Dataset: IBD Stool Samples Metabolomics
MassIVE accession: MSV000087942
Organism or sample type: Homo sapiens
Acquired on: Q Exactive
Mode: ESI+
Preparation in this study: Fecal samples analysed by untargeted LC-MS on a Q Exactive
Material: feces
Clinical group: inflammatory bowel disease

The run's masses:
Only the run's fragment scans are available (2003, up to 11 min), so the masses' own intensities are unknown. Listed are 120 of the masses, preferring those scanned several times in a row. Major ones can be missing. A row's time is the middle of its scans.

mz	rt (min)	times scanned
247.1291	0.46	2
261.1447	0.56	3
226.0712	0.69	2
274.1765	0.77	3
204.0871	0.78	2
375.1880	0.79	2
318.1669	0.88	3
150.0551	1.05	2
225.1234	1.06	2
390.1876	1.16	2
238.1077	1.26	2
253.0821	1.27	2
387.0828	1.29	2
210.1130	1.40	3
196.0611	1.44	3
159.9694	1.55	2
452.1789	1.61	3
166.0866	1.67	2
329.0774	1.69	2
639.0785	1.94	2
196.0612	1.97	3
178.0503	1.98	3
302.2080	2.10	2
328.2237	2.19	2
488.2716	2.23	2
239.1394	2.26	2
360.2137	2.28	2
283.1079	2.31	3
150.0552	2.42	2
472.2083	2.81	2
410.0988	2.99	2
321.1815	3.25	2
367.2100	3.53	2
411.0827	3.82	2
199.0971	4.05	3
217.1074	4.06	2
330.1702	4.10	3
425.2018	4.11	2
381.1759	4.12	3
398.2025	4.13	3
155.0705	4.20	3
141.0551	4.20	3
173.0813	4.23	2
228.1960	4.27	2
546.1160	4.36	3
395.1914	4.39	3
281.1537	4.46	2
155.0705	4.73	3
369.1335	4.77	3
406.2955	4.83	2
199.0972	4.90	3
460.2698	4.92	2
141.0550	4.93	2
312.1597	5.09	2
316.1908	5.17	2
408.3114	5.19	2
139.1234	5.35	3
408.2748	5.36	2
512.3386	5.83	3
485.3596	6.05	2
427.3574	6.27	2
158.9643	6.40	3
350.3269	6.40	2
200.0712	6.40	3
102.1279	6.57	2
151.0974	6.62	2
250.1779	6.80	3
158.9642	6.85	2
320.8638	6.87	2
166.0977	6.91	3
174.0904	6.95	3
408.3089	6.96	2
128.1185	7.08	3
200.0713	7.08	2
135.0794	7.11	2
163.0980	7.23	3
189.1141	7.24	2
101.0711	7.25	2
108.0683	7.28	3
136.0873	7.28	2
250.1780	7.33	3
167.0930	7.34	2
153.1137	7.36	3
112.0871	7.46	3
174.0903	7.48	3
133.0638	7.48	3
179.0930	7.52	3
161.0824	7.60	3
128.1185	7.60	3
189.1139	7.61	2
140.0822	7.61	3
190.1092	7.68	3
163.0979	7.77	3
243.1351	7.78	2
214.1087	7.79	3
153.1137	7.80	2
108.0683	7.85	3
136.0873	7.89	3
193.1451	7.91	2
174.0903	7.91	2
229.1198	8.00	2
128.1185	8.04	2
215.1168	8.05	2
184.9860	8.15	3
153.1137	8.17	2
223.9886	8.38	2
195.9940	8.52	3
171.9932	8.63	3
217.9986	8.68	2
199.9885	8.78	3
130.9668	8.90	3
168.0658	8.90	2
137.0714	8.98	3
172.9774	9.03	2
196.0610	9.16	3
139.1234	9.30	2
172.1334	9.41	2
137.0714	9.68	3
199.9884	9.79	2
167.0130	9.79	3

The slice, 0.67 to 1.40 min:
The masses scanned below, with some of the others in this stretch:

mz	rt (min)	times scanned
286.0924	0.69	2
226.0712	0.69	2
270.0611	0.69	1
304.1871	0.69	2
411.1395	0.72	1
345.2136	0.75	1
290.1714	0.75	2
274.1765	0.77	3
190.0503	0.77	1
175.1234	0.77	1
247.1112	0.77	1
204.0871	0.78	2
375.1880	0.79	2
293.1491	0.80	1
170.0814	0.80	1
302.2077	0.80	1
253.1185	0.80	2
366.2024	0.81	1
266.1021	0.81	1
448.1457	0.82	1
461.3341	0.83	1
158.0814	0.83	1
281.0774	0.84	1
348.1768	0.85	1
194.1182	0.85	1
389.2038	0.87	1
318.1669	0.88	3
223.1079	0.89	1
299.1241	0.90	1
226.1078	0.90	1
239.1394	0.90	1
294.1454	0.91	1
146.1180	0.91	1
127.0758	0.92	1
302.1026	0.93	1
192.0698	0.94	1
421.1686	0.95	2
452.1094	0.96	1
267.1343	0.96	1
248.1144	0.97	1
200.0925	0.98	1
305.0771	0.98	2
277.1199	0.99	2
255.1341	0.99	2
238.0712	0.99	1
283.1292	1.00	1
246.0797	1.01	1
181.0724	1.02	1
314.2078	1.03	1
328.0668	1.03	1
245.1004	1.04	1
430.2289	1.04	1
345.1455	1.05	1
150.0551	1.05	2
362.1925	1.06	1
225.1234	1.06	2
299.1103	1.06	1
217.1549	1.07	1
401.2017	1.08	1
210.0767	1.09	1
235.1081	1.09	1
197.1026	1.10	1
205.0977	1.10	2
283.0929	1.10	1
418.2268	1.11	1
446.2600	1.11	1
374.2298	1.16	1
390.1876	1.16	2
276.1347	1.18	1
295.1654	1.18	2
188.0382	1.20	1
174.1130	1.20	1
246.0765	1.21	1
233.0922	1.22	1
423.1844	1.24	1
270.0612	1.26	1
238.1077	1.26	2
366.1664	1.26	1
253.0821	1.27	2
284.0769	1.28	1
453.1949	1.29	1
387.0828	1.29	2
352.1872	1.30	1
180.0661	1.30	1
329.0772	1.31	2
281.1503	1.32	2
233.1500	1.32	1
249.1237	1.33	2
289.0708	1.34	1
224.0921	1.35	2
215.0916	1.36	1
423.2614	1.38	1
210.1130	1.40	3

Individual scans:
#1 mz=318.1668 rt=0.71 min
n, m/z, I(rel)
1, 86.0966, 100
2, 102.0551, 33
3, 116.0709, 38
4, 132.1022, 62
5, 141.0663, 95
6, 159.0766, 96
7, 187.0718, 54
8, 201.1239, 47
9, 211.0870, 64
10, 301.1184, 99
Likely formula C13H23N3O6 ([M+H]+, ion C13H24N3O6+). Confidence 0.98.
Peak formulas, by exact mass:
86.0966 C5H12N+
102.0551 C4H8NO2+
116.0709 C5H10NO2+
132.1022 C6H14NO2+
141.0663 C6H9N2O2+
159.0766 C6H11N2O3+
187.0718 C7H11N2O4+
201.1239 C9H17N2O3+
Chance of each structure for C13H23N3O6 [M+H]+:
Gly-Glu-Ile, CCC(C)C(NC(=O)C(CCC(=O)O)NC(=O)CN)C(=O)O (10%)
Gly-Glu-Leu, CC(C)CC(NC(=O)C(CCC(=O)O)NC(=O)CN)C(=O)O (9%)
other (81%)

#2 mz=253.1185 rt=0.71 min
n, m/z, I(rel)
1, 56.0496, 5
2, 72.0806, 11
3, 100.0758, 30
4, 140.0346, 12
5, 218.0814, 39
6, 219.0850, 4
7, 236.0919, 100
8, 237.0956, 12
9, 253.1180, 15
Likely 5-(5-aminopentanoylamino)-2-hydroxybenzoic acid, NCCCCC(=O)Nc1ccc(O)c(C(=O)O)c1 (C12H16N2O4, [M+H]+). Confidence 0.72. Likely class: Benzene and substituted derivatives.
Peak formulas, by exact mass:
56.0496 C3H6N+
72.0806 C4H10N+ from *CCCCN
100.0758 C5H10NO+ from *C(=O)CCCCN
140.0346 C6H6NO3+
218.0814 C12H12NO3+ (H2O + NH3 lost)
236.0919 C12H14NO4+ (NH3 lost)
253.1180 C12H17N2O4+ precursor
Chance of each structure for C12H16N2O4 [M+H]+:
5-(5-aminopentanoylamino)-2-hydroxybenzoic acid, NCCCCC(=O)Nc1ccc(O)c(C(=O)O)c1 (72%)
other (28%)

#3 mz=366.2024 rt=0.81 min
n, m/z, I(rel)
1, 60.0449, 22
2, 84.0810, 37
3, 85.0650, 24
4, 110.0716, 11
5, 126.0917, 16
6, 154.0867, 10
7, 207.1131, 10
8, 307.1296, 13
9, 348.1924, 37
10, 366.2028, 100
Likely formula C18H27N3O5 ([M+H]+, ion C18H28N3O5+). Confidence 0.76.
Peak formulas, by exact mass:
60.0449 C2H6NO+
84.0810 C5H10N+
85.0650 C5H9O+
110.0716 C5H8N3+
126.0917 C7H12NO+
154.0867 C8H12NO2+
207.1131 C11H15N2O2+
307.1296 C15H19N2O5+ (C3H9N lost)
348.1924 C18H26N3O4+ (H2O lost)
366.2028 C18H28N3O5+ precursor

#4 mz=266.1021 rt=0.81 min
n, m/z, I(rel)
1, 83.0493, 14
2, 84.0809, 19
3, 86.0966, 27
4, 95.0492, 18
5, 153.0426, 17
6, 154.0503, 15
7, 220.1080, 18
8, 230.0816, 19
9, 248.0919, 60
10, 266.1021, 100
Best ion formula, uncertain: C13H16NO5+. Confidence 0.83.
Peak formulas, by exact mass:
83.0493 C5H7O+
84.0809 C5H10N+
86.0966 C5H12N+
95.0492 C6H7O+
153.0426 C7H7NO3+•
154.0503 C7H8NO3+
230.0816 C13H12NO3+ (2 H2O lost)
248.0919 C13H14NO4+ (H2O lost)
266.1021 C13H16NO5+ precursor

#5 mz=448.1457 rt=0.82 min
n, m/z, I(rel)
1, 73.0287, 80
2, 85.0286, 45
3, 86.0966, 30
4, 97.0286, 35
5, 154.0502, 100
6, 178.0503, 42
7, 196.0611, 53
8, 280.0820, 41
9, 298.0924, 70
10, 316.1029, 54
The ion is C18H26NO12+. Confidence 1.00.
Peak formulas, by exact mass:
73.0287 C3H5O2+
85.0286 C4H5O2+
86.0966 C5H12N+
97.0286 C5H5O2+
154.0502 C7H8NO3+
178.0503 C9H8NO3+
196.0611 C9H10NO4+
280.0820 C13H14NO6+
298.0924 C13H16NO7+
316.1029 C13H18NO8+

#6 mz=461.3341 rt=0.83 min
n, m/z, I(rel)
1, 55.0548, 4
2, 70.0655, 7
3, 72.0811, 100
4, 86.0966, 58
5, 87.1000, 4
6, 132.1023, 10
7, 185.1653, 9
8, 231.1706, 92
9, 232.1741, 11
The ion is C22H45N4O6+. Confidence 0.98. Likely class: Carboxylic acids and derivatives.
Peak formulas, by exact mass:
55.0548 C4H7+
70.0655 C4H8N+
72.0811 C4H10N+
86.0966 C5H12N+
132.1023 C6H14NO2+
185.1653 C10H21N2O+
231.1706 C11H23N2O3+

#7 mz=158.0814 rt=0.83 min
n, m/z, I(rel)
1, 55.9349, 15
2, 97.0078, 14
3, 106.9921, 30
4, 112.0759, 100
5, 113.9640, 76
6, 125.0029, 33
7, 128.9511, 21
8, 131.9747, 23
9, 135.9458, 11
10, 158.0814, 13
Likely formula C7H11NO3 ([M+H]+, ion C7H12NO3+). Much of the strong signal is not assigned to this ion.

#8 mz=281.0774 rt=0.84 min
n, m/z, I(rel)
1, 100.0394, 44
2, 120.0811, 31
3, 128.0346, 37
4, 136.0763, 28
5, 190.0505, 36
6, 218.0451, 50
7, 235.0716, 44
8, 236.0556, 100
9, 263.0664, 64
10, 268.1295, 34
The ion is C12H13N2O6+. Confidence 1.00.
Peak formulas, by exact mass:
100.0394 C4H6NO2+
120.0811 C8H10N+
128.0346 C5H6NO3+
136.0763 C8H10NO+
190.0505 C10H8NO3+ (C2H5NO3 lost)
218.0451 C11H8NO4+ (CH5NO2 lost)
235.0716 C11H11N2O4+ (CH2O2 lost)
236.0556 C11H10NO5+ (CH3NO lost)
263.0664 C12H11N2O5+ (H2O lost)

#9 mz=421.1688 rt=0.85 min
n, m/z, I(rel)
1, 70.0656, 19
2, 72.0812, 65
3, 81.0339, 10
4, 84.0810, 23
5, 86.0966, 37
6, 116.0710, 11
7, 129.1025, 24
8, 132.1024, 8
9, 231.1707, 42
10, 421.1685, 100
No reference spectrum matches. No formula scored well. Fragments with one fitting formula: 132.1024 C6H14NO2+, 129.1025 C6H13N2O+, 116.0710 C5H10NO2+, 86.0966 C5H12N+, 84.0810 C5H10N+, 81.0339 C5H5O+, 72.0812 C4H10N+, 70.0656 C4H8N+. Commonly read as 86.0966 (leucine or isoleucine immonium), 84.0810 (lysine or pipecolate immonium), 70.0656 (proline immonium), though other structures fit.

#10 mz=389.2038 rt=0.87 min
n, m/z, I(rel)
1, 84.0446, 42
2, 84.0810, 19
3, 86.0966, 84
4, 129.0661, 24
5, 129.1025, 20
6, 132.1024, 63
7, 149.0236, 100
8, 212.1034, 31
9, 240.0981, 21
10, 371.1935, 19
Likely formula C16H28N4O7 ([M+H]+, ion C16H29N4O7+). Confidence 1.00.
Peak formulas, by exact mass:
84.0446 C4H6NO+
84.0810 C5H10N+
86.0966 C5H12N+
129.0661 C5H9N2O2+
129.1025 C6H13N2O+
132.1024 C6H14NO2+
149.0236 C8H5O3+
212.1034 C9H14N3O3+
240.0981 C10H14N3O4+
371.1935 C16H27N4O6+ (H2O lost)
Chance of each structure for C16H28N4O7 [M+H]+:
Glu-Gln-Leu, CC(C)CC(NC(=O)C(CCC(N)=O)NC(=O)C(N)CCC(=O)O)C(=O)O (18%)
Gln-Glu-Leu, CC(C)CC(NC(=O)C(CCC(=O)O)NC(=O)C(N)CCC(N)=O)C(=O)O (6%)
Glu-Gln-Ile, CCC(C)C(NC(=O)C(CCC(N)=O)NC(=O)C(N)CCC(=O)O)C(=O)O (4%)
other (72%)

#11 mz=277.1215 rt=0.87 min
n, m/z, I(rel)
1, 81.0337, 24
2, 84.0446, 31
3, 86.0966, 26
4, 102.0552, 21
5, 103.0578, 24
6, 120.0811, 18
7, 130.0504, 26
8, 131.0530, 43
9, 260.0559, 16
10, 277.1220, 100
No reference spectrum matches. Tentative formulas, best first: C11H21N2O4S+ 0.86. Top candidate: [M+H]+ of C11H20N2O4S. Under C11H21N2O4S+: fragments: 131.0530 C6H11OS+, 130.0504 C5H8NO3+, 120.0811 C8H10N+, 103.0578 C5H11S+, 102.0552 C4H8NO2+, 86.0966 C5H12N+, 84.0446 C4H6NO+, 81.0337 C5H5O+.

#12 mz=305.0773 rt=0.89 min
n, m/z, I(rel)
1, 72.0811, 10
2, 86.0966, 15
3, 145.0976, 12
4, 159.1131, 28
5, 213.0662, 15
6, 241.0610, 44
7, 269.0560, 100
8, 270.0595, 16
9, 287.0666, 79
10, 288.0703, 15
Likely formula C14H12N2O6 ([M+H]+, ion C14H13N2O6+). Confidence 0.96.
Peak formulas, by exact mass:
213.0662 C12H9N2O2+ (C2H4O4 lost)
241.0610 C13H9N2O3+ (CH2O2 + H2O lost)
269.0560 C14H9N2O4+ (2 H2O lost)
287.0666 C14H11N2O5+ (H2O lost)
Chance of each structure for C14H12N2O6 [M+H]+:
O=C(O)C1Cc2cc3c(cc2NC1=O)NC(=O)C(C(=O)O)C3 (10%)
other (90%)

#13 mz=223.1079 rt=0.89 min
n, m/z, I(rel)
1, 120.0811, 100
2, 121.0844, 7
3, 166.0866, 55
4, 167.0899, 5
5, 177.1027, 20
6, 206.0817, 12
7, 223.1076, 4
[M+H]+ of Glycyl-L-phenylalanine (C11H14N2O3); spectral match. NCC(=O)NC(Cc1ccccc1)C(=O)O.
Peak formulas, by exact mass:
120.0811 C8H10N+ phenylalanine immonium
166.0866 C9H12NO2+ from *NC(Cc1ccccc1)C(=O)O
177.1027 C10H13N2O+ (CH2O2 lost)
223.1076 C11H15N2O3+ precursor

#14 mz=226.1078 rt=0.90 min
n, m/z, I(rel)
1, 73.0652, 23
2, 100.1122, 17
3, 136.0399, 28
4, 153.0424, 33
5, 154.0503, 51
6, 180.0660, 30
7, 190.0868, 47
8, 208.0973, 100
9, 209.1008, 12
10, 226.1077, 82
Likely formula C11H15NO4 ([M+H]+, ion C11H16NO4+). Confidence 0.98.
Peak formulas, by exact mass:
73.0652 C4H9O+
136.0399 C7H6NO2+ (C4H10O2 lost)
153.0424 C7H7NO3+•
154.0503 C7H8NO3+ (C4H8O lost)
180.0660 C9H10NO3+ (C2H6O lost)
190.0868 C11H12NO2+ (2 H2O lost)
208.0973 C11H14NO3+ (H2O lost)
226.1077 C11H16NO4+ precursor
Chance of each structure for C11H15NO4 [M+H]+:
CC(O)C(C)Nc1cc(C(=O)O)ccc1O (in silico) (13%)
other (87%)

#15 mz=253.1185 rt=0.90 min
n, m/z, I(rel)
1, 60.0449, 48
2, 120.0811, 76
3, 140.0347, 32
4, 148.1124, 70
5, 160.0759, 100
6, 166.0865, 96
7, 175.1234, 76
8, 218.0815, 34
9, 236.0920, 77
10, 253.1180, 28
Likely Ser-phe, NC(CO)C(=O)NC(Cc1ccccc1)C(=O)O or a close isomer (C12H16N2O4, [M+H]+). Confidence 0.74.
Peak formulas, by exact mass:
60.0449 C2H6NO+
120.0811 C8H10N+
140.0347 C6H6NO3+
148.1124 C10H14N+
160.0759 C10H10NO+ (C2H7NO3 lost)
166.0865 C9H12NO2+ (C3H5NO2 lost)
175.1234 C11H15N2+ (CH2O4 lost)
218.0815 C12H12NO3+ (H2O + NH3 lost)
236.0920 C12H14NO4+ (NH3 lost)
253.1180 C12H17N2O4+ precursor

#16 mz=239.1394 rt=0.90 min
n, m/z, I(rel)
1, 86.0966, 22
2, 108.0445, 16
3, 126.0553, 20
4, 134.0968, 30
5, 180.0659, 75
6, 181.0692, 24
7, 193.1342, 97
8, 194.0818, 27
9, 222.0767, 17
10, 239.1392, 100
The ion is C12H19N2O3+. Confidence 0.99.
Peak formulas, by exact mass:
86.0966 C5H12N+
108.0445 C6H6NO+
126.0553 C6H8NO2+
134.0968 C9H12N+
180.0659 C9H10NO3+ (C3H9N lost)
193.1342 C11H17N2O+ (CH2O2 lost)
194.0818 C10H12NO3+ (C2H7N lost)
239.1392 C12H19N2O3+ precursor

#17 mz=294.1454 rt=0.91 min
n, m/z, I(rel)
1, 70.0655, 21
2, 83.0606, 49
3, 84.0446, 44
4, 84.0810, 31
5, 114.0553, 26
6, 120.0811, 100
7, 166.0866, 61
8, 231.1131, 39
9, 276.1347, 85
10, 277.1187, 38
Tentatively Gln-Phe, NC(=O)CCC(N)C(=O)NC(Cc1ccccc1)C(=O)O or a related isomer (C14H19N3O4, [M+H]+). Confidence 0.65. Likely class: Carboxylic acids and derivatives.
Peak formulas, by exact mass:
70.0655 C4H8N+
83.0606 C4H7N2+
84.0446 C4H6NO+
84.0810 C5H10N+
114.0553 C5H8NO2+
120.0811 C8H10N+
166.0866 C9H12NO2+
231.1131 C13H15N2O2+ (CH5NO2 lost)
276.1347 C14H18N3O3+ (H2O lost)
277.1187 C14H17N2O4+ (NH3 lost)

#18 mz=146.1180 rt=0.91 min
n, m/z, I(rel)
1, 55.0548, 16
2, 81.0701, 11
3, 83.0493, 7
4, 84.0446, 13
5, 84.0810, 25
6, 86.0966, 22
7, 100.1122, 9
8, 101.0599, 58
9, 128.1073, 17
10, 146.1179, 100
The ion is C7H16NO2+. Confidence 1.00.
Peak formulas, by exact mass:
55.0548 C4H7+ (C3H9NO2 lost)
81.0701 C6H9+
83.0493 C5H7O+
84.0446 C4H6NO+
84.0810 C5H10N+ (C2H6O2 lost)
86.0966 C5H12N+ (C2H4O2 lost)
100.1122 C6H14N+ (CH2O2 lost)
101.0599 C5H9O2+ (C2H7N lost)
128.1073 C7H14NO+ (H2O lost)
146.1179 C7H16NO2+ precursor

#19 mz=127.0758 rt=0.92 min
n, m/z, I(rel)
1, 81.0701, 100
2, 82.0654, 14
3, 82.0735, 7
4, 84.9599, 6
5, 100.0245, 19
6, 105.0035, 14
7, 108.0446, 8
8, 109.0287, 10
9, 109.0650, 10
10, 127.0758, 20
Likely formula C7H10O2 ([M+H]+, ion C7H11O2+). Confidence 0.85.
Peak formulas, by exact mass:
81.0701 C6H9+ (CH2O2 lost)
109.0650 C7H9O+ (H2O lost)
127.0758 C7H11O2+ precursor

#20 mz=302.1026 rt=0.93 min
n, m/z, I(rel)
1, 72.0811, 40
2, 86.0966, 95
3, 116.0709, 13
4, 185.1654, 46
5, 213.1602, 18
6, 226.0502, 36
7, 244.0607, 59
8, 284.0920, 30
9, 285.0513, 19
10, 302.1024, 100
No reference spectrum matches. No formula scored well. Losses from the precursor: H2O to 284.0920. Fragments with one fitting formula: 116.0709 C5H10NO2+, 86.0966 C5H12N+, 72.0811 C4H10N+. Commonly read as 86.0966 (leucine or isoleucine immonium), though other structures fit.

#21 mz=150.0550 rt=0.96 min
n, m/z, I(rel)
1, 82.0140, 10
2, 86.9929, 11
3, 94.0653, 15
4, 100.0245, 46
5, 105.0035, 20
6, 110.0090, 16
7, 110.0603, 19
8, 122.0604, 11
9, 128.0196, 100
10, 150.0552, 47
Best ion formula, uncertain: C8H8NO2+. Another ion of the same compound would help confirm this. Much of the strong signal is not assigned to this ion.

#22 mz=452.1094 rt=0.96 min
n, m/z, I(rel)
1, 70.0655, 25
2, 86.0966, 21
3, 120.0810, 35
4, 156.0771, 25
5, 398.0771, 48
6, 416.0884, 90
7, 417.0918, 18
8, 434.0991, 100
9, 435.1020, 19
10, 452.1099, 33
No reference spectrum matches. Tentative formulas, best first: C22H18N3O8+ 0.89. Top candidate: [M+H]+ of C22H17N3O8. Under C22H18N3O8+: fragment formulas: 434.0991 C22H16N3O7+, 416.0884 C22H14N3O6+, 398.0771 C22H12N3O5+, 156.0771 C6H10N3O2+, 120.0810 C8H10N+, 70.0655 C4H8N+. Losses from the precursor: H2O to 434.0991, 2 H2O to 416.0884, 3 H2O to 398.0771.

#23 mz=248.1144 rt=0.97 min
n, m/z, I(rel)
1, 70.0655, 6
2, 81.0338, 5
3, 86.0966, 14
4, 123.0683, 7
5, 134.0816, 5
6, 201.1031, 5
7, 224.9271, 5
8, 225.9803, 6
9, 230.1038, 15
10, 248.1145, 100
Best ion formula, uncertain: C11H14N5O2+. Confidence 0.64.
Peak formulas, by exact mass:
70.0655 C4H8N+
81.0338 C5H5O+
123.0683 C7H9NO+•
230.1038 C11H12N5O+ (H2O lost)
248.1145 C11H14N5O2+ precursor

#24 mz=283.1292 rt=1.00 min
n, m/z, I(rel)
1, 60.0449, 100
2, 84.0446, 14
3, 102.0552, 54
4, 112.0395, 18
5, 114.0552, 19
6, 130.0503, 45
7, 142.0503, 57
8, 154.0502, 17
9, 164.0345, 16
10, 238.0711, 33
Likely formula C13H15NO5 ([M+NH4]+, ion C13H19N2O5+). Confidence 0.82.
Peak formulas, by exact mass:
60.0449 C2H6NO+
84.0446 C4H6NO+
102.0552 C4H8NO2+
112.0395 C5H6NO2+
114.0552 C5H8NO2+
130.0503 C5H8NO3+
142.0503 C6H8NO3+
154.0502 C7H8NO3+
164.0345 C8H6NO3+
238.0711 C11H12NO5+ (C2H7N lost)

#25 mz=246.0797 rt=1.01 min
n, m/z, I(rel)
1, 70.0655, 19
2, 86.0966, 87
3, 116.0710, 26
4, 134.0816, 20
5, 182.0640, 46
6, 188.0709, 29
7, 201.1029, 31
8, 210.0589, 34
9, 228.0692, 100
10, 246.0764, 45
Best ion formula, uncertain: C10H16NO4S+. Confidence 0.54.
Peak formulas, by exact mass:
70.0655 C4H8N+
86.0966 C5H12N+
116.0710 C5H10NO2+
134.0816 C5H12NO3+
182.0640 C9H12NOS+ (CH2O2 + H2O lost)
210.0589 C10H12NO2S+ (2 H2O lost)
228.0692 C10H14NO3S+ (H2O lost)

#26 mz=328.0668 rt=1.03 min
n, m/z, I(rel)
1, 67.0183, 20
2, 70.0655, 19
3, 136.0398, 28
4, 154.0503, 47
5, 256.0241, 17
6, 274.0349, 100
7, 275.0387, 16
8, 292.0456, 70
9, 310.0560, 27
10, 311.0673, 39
The ion is C13H14NO9+. Confidence 0.99.
Peak formulas, by exact mass:
67.0183 C4H3O+
70.0655 C4H8N+
136.0398 C7H6NO2+
154.0503 C7H8NO3+
274.0349 C13H8NO6+ (3 H2O lost)
292.0456 C13H10NO7+ (2 H2O lost)
310.0560 C13H12NO8+ (H2O lost)

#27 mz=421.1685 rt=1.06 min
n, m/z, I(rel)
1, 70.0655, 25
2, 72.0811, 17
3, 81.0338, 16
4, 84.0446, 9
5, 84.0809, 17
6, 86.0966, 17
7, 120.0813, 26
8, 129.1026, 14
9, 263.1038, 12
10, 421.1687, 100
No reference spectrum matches. Tentative formulas, best first: C14H25N6O9+ 0.23. Fragments with one fitting formula: 129.1026 C6H13N2O+, 120.0813 C8H10N+, 86.0966 C5H12N+, 84.0809 C5H10N+, 84.0446 C4H6NO+, 81.0338 C5H5O+, 72.0811 C4H10N+, 70.0655 C4H8N+. Commonly read as 120.0813 (phenylalanine immonium), 86.0966 (leucine or isoleucine immonium), 84.0809 (lysine or pipecolate immonium), though other structures fit.

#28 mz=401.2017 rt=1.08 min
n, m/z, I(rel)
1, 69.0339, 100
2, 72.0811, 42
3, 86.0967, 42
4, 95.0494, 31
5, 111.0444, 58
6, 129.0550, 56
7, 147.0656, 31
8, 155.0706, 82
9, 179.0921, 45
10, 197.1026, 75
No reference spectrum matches. No formula scored well. Fragments with one fitting formula: 155.0706 C8H11O3+, 147.0656 C6H11O4+, 129.0550 C6H9O3+, 111.0444 C6H7O2+, 95.0494 C6H7O+, 86.0967 C5H12N+, 72.0811 C4H10N+, 69.0339 C4H5O+. Commonly read as 86.0967 (leucine or isoleucine immonium), though other structures fit.

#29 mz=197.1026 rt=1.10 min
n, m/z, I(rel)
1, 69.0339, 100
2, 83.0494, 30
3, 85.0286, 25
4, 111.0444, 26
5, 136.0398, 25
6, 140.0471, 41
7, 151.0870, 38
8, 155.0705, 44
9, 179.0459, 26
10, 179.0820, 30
Best ion formula, uncertain: C7H17O6+.

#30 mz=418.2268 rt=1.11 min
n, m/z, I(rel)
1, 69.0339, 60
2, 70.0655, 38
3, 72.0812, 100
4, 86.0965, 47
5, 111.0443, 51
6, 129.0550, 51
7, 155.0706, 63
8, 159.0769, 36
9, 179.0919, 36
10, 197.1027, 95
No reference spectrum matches. Tentative formulas, best first: C20H36NO6S+ 0.17. Fragments with one fitting formula: 159.0769 C6H11N2O3+, 155.0706 C8H11O3+, 129.0550 C6H9O3+, 111.0443 C6H7O2+, 86.0965 C5H12N+, 72.0812 C4H10N+, 70.0655 C4H8N+, 69.0339 C4H5O+. Commonly read as 86.0965 (leucine or isoleucine immonium), 70.0655 (proline immonium), though other structures fit.

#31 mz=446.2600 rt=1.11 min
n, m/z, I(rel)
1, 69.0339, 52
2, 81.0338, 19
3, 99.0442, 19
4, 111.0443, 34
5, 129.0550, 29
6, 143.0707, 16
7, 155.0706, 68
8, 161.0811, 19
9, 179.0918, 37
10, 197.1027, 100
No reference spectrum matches. Tentative formulas, best first: C18H40NO11+ 0.38. Fragments with one fitting formula: 161.0811 C7H13O4+, 155.0706 C8H11O3+, 143.0707 C7H11O3+, 129.0550 C6H9O3+, 111.0443 C6H7O2+, 99.0442 C5H7O2+, 81.0338 C5H5O+, 69.0339 C4H5O+.

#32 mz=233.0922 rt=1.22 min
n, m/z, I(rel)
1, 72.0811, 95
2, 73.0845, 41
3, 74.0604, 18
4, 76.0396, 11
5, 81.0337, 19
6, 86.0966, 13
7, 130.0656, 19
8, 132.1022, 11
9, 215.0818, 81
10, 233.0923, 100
Likely formula C12H12N2O3 ([M+H]+, ion C12H13N2O3+).

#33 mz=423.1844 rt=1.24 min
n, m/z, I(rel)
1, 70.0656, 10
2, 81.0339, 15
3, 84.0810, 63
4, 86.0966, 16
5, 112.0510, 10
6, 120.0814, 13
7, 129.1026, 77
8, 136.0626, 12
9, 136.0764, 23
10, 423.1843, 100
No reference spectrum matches. No formula scored well. Fragments with one fitting formula: 136.0764 C8H10NO+, 129.1026 C6H13N2O+, 120.0814 C8H10N+, 112.0510 C4H6N3O+, 86.0966 C5H12N+, 84.0810 C5H10N+, 81.0339 C5H5O+, 70.0656 C4H8N+. Commonly read as 136.0764 (tyrosine immonium), 120.0814 (phenylalanine immonium), 86.0966 (leucine or isoleucine immonium), though other structures fit.

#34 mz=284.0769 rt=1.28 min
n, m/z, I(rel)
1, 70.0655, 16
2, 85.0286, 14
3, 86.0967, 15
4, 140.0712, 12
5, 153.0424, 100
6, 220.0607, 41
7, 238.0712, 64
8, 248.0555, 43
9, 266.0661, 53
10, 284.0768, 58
Level 3: C12H13NO7 | [M+H]+ | C(=O)(O)C(CCC(=O)O)Nc1cc(C(=O)O)ccc1O or isomer.
Peak formulas, by exact mass:
85.0286 C4H5O2+
153.0424 C7H7NO3+•
220.0607 C11H10NO4+ (CH2O2 + H2O lost)
238.0712 C11H12NO5+ (CH2O2 lost)
248.0555 C12H10NO5+ (2 H2O lost)
266.0661 C12H12NO6+ (H2O lost)
284.0768 C12H14NO7+ precursor

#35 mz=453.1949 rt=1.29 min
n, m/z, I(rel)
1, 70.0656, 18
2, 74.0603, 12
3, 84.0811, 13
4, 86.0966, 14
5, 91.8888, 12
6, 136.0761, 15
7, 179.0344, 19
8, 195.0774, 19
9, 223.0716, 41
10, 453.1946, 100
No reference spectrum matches. No formula scored well. Fragments with one fitting formula: 136.0761 C8H10NO+, 86.0966 C5H12N+, 84.0811 C5H10N+, 74.0603 C3H8NO+, 70.0656 C4H8N+. Commonly read as 136.0761 (tyrosine immonium), 86.0966 (leucine or isoleucine immonium), 84.0811 (lysine or pipecolate immonium), though other structures fit.

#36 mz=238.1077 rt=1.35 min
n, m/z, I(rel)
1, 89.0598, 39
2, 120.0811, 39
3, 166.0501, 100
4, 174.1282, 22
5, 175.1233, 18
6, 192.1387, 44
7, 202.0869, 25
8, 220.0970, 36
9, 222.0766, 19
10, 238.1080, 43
Likely formula C12H15NO4 ([M+H]+, ion C12H16NO4+). Confidence 0.92.
Peak formulas, by exact mass:
89.0598 C4H9O2+
120.0811 C8H10N+
166.0501 C8H8NO3+ (C4H8O lost)
202.0869 C12H12NO2+ (2 H2O lost)
220.0970 C12H14NO3+ (H2O lost)
222.0766 C11H12NO4+ (CH4 lost)
238.1080 C12H16NO4+ precursor
Chance of each structure for C12H15NO4 [M+H]+:
CC(C)C1Cc2nc(O)c(C(=O)O)cc2CO1 (21%)
CCCC1Cc2nc(O)c(C(=O)O)cc2CO1 (21%)
CCC1(C)Cc2[nH]c(=O)c(C(=O)O)cc2CO1 (16%)
other (42%)

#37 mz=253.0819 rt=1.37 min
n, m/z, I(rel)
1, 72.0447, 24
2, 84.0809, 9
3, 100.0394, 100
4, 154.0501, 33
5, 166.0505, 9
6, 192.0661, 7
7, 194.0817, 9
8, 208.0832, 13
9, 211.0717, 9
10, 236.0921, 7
Likely formula C11H12N2O5 ([M+H]+, ion C11H13N2O5+). Confidence 0.93.
Peak formulas, by exact mass:
72.0447 C3H6NO+
84.0809 C5H10N+
100.0394 C4H6NO2+
154.0501 C7H8NO3+ (C4H5NO2 lost)
166.0505 C8H8NO3+ (C3H5NO2 lost)
192.0661 C10H10NO3+ (CH3NO2 lost)
194.0817 C10H12NO3+ (CHNO2 lost)
211.0717 C9H11N2O4+ (C2H2O lost)
Chance of each structure for C11H12N2O5 [M+H]+:
5-[(2-acetamidoacetyl)amino]-2-hydroxybenzoic acid, CC(=O)NCC(=O)Nc1ccc(O)c(C(=O)O)c1 (25%)
2-[(2-acetamidoacetyl)amino]-5-hydroxybenzoic acid, CC(=O)NCC(=O)Nc1ccc(O)cc1C(=O)O (4%)
other (71%)

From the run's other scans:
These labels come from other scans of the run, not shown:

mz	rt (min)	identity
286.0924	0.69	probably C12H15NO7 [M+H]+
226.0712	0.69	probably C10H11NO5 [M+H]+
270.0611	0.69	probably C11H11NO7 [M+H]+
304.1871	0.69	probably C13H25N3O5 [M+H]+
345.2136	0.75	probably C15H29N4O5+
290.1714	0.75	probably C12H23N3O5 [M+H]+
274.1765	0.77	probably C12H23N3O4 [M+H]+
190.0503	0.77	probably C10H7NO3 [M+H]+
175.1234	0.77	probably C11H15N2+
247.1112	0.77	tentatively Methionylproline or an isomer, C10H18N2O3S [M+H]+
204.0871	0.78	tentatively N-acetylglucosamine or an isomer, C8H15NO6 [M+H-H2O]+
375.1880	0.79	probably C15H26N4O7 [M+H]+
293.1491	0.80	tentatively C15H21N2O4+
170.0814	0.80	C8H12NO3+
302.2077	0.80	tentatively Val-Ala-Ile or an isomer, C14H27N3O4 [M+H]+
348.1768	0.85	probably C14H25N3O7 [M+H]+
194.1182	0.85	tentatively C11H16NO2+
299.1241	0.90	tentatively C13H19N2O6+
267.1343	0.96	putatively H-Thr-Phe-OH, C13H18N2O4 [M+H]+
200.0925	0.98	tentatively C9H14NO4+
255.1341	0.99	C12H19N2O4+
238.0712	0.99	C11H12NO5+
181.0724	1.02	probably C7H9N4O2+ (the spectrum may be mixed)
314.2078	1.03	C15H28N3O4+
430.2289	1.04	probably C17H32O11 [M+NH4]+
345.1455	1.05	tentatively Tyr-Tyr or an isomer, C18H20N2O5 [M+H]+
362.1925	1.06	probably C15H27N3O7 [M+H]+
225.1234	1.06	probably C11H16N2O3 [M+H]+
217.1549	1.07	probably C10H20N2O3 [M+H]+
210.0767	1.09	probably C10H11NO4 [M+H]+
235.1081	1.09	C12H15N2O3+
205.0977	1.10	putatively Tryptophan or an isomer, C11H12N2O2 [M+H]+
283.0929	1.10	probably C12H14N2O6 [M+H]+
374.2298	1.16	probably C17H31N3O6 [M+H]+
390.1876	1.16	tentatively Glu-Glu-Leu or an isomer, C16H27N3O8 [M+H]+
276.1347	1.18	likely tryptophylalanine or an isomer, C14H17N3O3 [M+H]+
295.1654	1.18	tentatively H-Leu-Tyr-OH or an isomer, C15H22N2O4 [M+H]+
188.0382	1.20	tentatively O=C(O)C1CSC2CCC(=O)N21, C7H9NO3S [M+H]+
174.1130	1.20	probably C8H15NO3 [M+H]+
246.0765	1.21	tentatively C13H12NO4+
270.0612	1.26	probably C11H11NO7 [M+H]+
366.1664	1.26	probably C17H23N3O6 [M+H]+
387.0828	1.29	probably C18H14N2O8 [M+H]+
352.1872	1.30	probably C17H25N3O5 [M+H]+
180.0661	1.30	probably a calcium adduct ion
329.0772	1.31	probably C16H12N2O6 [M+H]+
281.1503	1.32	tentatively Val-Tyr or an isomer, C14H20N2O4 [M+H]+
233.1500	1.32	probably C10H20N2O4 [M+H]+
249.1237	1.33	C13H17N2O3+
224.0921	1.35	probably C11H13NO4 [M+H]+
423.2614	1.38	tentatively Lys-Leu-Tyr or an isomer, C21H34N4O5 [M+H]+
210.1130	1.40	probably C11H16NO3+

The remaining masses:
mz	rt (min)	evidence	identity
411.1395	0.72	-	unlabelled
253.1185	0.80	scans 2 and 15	likely 5-(5-aminopentanoylamino)-2-hydroxybenzoic acid, C12H16N2O4 [M+H]+
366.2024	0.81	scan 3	probably C18H27N3O5 [M+H]+
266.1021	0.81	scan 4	tentatively C13H16NO5+
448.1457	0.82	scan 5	C18H26NO12+
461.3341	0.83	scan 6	C22H45N4O6+
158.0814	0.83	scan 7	probably C7H11NO3 [M+H]+ (the spectrum may be mixed)
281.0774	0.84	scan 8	C12H13N2O6+
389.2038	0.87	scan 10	probably C16H28N4O7 [M+H]+
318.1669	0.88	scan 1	probably C13H23N3O6 [M+H]+
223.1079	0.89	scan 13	putatively Glycyl-L-phenylalanine, C11H14N2O3 [M+H]+
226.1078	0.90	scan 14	probably C11H15NO4 [M+H]+
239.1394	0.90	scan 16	C12H19N2O3+
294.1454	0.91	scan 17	tentatively Gln-Phe or an isomer, C14H19N3O4 [M+H]+
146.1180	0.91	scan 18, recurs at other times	C7H16NO2+ (perhaps background, or a peak's tail)
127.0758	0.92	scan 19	probably C7H10O2 [M+H]+
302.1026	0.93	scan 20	unlabelled
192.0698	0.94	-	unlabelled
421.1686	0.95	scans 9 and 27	unlabelled
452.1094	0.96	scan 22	unlabelled
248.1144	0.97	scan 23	tentatively C11H14N5O2+
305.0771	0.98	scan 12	probably C14H12N2O6 [M+H]+
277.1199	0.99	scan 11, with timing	probably [M+H-NH3]+ of the molecule that gives 294.1454 (tentatively Gln-Phe or an isomer)
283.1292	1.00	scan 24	probably C13H15NO5 [M+NH4]+
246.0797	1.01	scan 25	tentatively C10H16NO4S+
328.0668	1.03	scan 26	C13H14NO9+
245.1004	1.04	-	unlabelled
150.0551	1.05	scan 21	tentatively C8H8NO2+ (the spectrum may be mixed)
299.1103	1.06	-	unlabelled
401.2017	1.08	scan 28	unlabelled
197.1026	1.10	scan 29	tentatively C7H17O6+
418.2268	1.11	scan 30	unlabelled
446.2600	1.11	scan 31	unlabelled
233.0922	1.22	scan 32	probably C12H12N2O3 [M+H]+
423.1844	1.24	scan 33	unlabelled
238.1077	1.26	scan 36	probably C12H15NO4 [M+H]+
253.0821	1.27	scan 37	probably C11H12N2O5 [M+H]+
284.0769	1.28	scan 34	tentatively O=C(O)CCC(Nc1cc(C(=O)O)ccc1O)C(=O)O or an isomer, C12H13NO7 [M+H]+
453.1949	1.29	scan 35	unlabelled
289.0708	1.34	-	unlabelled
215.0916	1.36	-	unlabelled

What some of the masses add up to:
- At 0.91 min, 2 masses probably come from one molecule, tentatively Gln-Phe or an isomer (C14H19N3O4): 294.1454 [M+H]+ and 277.1199 [M+H-NH3]+.